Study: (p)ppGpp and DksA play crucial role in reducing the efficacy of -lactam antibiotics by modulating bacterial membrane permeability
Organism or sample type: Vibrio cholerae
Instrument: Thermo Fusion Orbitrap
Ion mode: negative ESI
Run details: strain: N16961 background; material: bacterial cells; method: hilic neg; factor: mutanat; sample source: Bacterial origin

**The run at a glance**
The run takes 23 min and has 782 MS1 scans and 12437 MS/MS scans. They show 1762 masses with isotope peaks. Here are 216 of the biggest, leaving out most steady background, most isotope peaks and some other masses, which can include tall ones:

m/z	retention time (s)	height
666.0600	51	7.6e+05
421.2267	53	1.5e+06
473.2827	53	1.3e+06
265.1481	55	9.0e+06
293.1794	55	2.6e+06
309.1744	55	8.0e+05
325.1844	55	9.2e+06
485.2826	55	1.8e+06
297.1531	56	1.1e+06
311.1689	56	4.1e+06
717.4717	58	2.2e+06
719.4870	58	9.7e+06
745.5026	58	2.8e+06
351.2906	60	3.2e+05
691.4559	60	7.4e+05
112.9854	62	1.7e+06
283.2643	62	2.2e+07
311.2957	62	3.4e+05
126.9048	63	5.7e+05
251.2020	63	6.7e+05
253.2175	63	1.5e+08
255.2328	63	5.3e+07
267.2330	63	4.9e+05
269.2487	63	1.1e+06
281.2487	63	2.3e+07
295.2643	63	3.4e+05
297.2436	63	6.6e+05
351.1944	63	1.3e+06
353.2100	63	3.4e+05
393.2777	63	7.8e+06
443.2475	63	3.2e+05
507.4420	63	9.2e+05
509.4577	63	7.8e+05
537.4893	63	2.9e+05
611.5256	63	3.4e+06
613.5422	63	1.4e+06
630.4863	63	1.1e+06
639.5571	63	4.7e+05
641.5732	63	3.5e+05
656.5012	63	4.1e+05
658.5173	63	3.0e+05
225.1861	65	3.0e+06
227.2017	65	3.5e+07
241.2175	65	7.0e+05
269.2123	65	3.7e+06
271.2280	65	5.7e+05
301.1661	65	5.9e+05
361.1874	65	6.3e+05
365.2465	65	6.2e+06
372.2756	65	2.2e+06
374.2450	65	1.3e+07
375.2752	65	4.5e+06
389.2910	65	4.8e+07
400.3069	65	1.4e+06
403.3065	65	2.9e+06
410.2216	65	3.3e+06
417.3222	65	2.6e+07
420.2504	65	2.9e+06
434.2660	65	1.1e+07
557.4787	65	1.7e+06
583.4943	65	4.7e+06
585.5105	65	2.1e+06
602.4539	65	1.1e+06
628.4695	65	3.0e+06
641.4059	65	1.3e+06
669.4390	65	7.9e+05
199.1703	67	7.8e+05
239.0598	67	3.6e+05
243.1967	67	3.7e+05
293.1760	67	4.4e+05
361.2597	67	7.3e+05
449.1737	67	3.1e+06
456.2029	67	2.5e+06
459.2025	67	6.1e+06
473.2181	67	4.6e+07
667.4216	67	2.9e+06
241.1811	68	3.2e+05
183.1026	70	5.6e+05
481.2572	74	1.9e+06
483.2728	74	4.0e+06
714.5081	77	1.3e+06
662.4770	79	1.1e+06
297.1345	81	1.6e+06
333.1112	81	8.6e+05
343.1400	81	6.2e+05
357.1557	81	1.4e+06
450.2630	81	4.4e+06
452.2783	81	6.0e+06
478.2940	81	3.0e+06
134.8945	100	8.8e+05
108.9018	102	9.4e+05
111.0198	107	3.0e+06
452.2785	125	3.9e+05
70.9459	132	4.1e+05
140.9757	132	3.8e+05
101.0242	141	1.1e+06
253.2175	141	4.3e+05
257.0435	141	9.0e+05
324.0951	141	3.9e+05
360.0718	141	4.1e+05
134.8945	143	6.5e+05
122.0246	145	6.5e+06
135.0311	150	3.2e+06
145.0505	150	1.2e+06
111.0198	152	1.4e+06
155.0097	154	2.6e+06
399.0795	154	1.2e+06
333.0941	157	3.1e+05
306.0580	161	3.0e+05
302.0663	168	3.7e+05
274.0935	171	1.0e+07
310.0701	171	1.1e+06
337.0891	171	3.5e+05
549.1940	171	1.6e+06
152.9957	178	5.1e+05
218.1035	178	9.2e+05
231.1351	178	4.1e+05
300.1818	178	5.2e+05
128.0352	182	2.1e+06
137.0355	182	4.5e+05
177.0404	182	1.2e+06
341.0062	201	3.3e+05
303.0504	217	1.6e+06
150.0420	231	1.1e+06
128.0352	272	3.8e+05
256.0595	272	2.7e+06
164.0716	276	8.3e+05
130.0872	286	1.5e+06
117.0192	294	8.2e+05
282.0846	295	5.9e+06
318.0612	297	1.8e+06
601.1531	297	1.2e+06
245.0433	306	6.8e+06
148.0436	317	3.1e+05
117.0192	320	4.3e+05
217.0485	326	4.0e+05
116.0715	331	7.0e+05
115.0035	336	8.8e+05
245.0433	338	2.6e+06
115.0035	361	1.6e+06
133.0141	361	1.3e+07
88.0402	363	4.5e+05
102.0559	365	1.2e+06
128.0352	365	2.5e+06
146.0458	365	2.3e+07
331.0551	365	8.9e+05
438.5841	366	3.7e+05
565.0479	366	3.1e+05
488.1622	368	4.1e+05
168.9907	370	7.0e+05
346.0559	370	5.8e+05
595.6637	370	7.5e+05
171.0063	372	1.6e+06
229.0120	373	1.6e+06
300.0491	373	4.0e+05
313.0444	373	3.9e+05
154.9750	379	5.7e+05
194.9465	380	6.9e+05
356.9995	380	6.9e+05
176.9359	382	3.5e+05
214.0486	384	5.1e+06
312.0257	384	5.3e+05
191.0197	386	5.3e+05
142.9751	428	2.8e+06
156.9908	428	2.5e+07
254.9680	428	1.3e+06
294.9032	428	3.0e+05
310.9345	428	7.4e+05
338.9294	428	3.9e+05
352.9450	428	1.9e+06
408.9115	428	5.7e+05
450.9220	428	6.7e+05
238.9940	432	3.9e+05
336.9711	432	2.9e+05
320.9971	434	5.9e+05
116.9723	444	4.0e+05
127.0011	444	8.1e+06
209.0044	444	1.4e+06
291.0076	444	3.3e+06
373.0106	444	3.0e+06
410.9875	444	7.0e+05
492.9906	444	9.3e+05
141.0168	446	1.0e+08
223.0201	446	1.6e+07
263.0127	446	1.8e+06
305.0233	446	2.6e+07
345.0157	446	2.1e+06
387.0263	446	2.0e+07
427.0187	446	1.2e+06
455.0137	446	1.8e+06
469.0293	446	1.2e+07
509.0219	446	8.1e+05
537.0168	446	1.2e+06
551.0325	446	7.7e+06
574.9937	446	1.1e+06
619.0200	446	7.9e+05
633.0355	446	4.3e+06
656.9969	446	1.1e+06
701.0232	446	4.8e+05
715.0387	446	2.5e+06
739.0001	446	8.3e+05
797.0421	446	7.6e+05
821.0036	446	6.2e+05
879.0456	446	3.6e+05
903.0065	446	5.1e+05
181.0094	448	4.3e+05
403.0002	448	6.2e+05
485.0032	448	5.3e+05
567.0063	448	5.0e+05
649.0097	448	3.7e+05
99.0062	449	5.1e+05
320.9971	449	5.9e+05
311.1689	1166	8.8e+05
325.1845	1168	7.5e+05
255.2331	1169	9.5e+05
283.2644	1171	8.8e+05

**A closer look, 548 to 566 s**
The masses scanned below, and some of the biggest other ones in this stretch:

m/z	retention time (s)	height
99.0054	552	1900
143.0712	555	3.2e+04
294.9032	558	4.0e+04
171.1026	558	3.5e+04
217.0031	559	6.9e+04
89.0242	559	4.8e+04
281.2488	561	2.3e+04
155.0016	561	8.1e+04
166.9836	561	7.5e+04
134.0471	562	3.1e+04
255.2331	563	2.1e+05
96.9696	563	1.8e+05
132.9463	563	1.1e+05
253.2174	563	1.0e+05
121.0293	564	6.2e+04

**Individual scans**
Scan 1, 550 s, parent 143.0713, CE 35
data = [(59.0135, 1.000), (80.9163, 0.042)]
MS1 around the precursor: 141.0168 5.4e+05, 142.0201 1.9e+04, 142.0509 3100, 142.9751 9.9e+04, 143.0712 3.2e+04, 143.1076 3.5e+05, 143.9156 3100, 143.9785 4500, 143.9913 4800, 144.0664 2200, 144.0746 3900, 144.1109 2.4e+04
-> Ion C7H11O3-, likely [M-H]- of C7H12O3; structure open. The spectrum may be mixed.
Assigned peaks:
59.0135: C2H3O2- (C5H8O lost)

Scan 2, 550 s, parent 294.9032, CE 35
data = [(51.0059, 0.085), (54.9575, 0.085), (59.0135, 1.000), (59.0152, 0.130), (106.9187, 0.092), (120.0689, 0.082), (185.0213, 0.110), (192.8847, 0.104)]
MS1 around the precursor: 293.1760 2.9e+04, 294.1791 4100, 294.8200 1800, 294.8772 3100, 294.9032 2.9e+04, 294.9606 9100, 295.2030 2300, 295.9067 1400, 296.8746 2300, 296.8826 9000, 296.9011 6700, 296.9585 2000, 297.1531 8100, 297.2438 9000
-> Reads as salt cluster ion (C4H6O8ClK2-). This scan alone may not settle the call.

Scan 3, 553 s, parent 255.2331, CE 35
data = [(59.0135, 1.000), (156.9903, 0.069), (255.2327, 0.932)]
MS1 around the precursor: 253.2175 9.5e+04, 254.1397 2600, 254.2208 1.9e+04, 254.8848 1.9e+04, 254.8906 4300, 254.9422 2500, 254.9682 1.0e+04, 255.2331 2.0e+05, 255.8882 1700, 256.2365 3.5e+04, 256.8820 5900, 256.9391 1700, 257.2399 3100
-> Ion C16H31O2-, likely [M-H]- of C16H32O2; structure open.
Possible structures for C16H32O2 [M-H]- (probability):
35% Palmitic acid, CCCCCCCCCCCCCCCC(=O)O
11% Tetradecyl acetate, CCCCCCCCCCCCCCOC(C)=O
54% something else
Assigned peaks:
255.2327: precursor
59.0135: C2H3O2-

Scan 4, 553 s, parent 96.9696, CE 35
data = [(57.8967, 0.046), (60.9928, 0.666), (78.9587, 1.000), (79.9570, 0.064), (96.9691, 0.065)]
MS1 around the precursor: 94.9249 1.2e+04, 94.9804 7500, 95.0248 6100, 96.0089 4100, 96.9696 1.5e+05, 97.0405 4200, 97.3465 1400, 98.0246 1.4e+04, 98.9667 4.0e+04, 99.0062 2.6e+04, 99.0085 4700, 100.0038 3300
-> Best ion formula, uncertain: CH2ClO3-. This scan alone may not settle the call.
Possible structures (probability):
25% chloromethanetriol, OC(O)(O)Cl as [M-H]-
6% Carbonic acid, O=C(O)O as [M+Cl]-
69% something else
Assigned peaks:
96.9691: precursor
78.9587: CClO2- (H2O lost)
60.9928: CHO3- (HCl lost)

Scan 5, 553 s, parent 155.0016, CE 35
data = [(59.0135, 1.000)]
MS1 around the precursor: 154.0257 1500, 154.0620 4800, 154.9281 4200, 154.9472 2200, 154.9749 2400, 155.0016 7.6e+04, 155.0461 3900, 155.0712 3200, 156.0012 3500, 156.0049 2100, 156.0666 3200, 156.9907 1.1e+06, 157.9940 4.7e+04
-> Best ion formula, uncertain: C3H7O5S-. This spectrum alone may not be enough to confirm it.
Possible structures for C3H8O5S [M-H]- (probability):
45% LLQ, O=S(=O)(O)CC(O)CO
3% 2,2-dihydroxypropane-1-sulfonic acid, CC(O)(O)CS(=O)(=O)O
52% something else
Assigned peaks:
59.0135: C2H3O2- (CH4O3S lost)

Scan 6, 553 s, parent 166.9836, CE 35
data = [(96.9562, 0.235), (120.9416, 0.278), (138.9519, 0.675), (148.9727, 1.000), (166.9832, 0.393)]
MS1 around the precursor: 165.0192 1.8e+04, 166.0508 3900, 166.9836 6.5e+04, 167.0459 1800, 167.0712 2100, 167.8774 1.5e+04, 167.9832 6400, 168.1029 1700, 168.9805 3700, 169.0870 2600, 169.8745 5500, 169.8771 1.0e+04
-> Reads as inorganic or metal-containing ion.

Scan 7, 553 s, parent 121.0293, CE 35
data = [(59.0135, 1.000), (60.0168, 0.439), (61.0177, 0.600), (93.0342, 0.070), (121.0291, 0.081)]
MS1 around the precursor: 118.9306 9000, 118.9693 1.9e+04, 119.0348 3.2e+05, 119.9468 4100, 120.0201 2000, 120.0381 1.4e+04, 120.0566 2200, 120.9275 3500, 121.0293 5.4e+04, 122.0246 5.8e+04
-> Ion C7H5O2-, likely [M-H]- of C7H6O2; structure open. Some main peaks are unassigned, so the spectrum may be mixed.

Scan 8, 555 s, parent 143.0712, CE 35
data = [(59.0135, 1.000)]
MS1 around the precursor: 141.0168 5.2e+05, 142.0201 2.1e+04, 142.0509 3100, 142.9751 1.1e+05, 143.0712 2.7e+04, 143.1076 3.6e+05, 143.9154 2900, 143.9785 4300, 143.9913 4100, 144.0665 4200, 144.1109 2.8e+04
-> Ion C7H11O3-, likely [M-H]- of C7H12O3; structure open. The spectrum may be mixed.
Assigned peaks:
59.0135: C2H3O2- (C5H8O lost)

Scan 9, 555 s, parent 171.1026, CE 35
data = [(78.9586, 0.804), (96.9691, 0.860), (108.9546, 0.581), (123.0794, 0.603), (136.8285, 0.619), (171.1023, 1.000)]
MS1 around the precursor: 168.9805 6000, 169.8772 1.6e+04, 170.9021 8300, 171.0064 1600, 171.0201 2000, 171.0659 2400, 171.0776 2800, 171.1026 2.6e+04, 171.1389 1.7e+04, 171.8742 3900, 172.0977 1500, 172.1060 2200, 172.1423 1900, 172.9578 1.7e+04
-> Best ion formula, uncertain: C9H15O3-. This scan alone may not settle the call. Some main peaks are unassigned, so the spectrum may be mixed. The spectrum may be mixed.

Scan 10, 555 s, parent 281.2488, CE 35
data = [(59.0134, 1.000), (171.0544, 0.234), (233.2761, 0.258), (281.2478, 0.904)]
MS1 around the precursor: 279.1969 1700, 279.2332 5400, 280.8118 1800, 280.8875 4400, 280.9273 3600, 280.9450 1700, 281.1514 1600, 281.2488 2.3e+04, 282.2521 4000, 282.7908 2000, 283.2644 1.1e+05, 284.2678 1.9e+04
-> Ion C18H33O2-, likely [M-H]- of C18H34O2; structure open.
Possible structures for C18H34O2 [M-H]- (probability):
8% 11E-Hexadecenyl acetate, CCCCC=CCCCCCCCCCCOC(C)=O
4% 7-Hexadecenyl acetate, CCCCCCCCC=CCCCCCCOC(C)=O
88% something else
Assigned peaks:
281.2478: precursor
59.0134: C2H3O2-

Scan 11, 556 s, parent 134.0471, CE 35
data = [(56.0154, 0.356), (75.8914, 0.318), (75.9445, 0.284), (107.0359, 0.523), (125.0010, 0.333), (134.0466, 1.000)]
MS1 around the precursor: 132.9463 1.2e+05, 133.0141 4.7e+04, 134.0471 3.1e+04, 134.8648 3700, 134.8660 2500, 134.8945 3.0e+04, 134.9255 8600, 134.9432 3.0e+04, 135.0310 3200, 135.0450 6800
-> Composition C5H4N5-; not identified further. This scan alone may not settle the call.

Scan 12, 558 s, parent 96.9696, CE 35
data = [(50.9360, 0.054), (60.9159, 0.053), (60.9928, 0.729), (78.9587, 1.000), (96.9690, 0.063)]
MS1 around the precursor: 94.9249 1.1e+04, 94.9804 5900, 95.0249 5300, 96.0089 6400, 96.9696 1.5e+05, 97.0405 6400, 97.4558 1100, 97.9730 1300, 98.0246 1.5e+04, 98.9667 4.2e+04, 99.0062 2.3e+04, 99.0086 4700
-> Reads as inorganic or metal-containing ion.

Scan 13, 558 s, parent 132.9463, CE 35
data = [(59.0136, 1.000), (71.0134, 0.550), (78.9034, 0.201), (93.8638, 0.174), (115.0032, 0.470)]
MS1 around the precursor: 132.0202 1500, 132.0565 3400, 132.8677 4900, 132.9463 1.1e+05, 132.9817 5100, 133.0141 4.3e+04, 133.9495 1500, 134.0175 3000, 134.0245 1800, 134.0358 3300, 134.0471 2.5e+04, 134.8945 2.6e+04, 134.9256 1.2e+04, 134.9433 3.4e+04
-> Unassigned.

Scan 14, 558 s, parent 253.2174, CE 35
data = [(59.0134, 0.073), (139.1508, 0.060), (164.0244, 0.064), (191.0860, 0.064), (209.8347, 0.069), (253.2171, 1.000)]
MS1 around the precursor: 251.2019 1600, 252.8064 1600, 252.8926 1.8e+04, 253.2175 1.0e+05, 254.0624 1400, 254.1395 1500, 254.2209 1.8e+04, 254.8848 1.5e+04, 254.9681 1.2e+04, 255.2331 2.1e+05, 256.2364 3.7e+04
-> Best ion formula, uncertain: C16H29O2-.

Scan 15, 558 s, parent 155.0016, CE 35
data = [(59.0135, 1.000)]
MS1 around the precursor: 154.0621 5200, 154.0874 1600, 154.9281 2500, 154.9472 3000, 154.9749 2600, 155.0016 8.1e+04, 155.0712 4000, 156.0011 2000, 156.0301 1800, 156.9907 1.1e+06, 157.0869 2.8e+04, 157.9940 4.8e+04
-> Best ion formula, uncertain: C3H7O5S-. This spectrum alone may not be enough to confirm it.
Possible structures for C3H8O5S [M-H]- (probability):
45% LLQ, O=S(=O)(O)CC(O)CO
3% 2,2-dihydroxypropane-1-sulfonic acid, CC(O)(O)CS(=O)(=O)O
52% something else
Assigned peaks:
59.0135: C2H3O2- (CH4O3S lost)

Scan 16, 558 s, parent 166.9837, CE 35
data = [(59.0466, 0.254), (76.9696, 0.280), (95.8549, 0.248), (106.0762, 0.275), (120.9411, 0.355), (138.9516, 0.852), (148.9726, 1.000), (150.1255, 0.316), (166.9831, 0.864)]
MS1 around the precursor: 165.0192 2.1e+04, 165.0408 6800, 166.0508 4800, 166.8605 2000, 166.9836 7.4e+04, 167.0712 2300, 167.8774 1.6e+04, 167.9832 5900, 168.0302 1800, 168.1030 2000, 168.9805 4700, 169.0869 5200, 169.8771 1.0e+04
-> Reads as inorganic or metal-containing ion.

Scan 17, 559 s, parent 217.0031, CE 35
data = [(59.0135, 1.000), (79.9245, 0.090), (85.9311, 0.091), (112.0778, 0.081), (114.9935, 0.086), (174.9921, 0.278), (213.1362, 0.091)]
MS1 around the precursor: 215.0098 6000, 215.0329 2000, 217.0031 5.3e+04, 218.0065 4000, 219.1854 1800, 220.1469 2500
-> Neutral losses: C2H2O to 174.9921. Formula candidates: C4H11O6P2-, score 0.20.

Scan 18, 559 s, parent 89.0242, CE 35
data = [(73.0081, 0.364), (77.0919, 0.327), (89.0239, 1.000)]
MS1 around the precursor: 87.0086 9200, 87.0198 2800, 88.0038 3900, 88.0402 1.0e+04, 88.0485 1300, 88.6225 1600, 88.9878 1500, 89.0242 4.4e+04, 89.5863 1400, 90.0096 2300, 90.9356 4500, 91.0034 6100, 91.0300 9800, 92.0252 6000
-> Composition C3H5O3-; not identified further. This scan alone may not settle the call.

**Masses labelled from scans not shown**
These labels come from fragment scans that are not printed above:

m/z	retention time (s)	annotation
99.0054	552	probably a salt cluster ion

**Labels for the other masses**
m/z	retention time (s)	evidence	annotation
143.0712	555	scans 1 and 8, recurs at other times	probably C7H12O3 [M-H]- (the spectrum may be mixed) (perhaps background, or a peak's tail)
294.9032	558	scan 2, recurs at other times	probably a salt cluster ion (perhaps background, or a peak's tail)
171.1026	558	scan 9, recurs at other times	tentatively C9H15O3- (the spectrum may be mixed) (perhaps background, or a peak's tail)
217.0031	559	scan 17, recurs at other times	unknown (perhaps background, or a peak's tail)
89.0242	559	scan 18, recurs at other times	probably C3H5O3- (perhaps background, or a peak's tail)
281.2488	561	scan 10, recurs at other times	probably C18H34O2 [M-H]- (perhaps background, or a peak's tail)
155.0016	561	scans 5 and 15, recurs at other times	tentatively C3H7O5S- (perhaps background, or a peak's tail)
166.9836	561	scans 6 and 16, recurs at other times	probably an inorganic or metal-containing ion (perhaps background, or a peak's tail)
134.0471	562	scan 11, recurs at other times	probably C5H4N5- (perhaps background, or a peak's tail)
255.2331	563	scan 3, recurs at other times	probably C16H32O2 [M-H]- (perhaps background, or a peak's tail)
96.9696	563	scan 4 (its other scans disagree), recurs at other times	tentatively CH2ClO3- (perhaps background, or a peak's tail)
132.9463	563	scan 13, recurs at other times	unknown (perhaps background, or a peak's tail)
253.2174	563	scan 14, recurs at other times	tentatively C16H29O2- (perhaps background, or a peak's tail)
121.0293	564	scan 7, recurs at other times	probably C7H6O2 [M-H]- (the spectrum may be mixed) (perhaps background, or a peak's tail)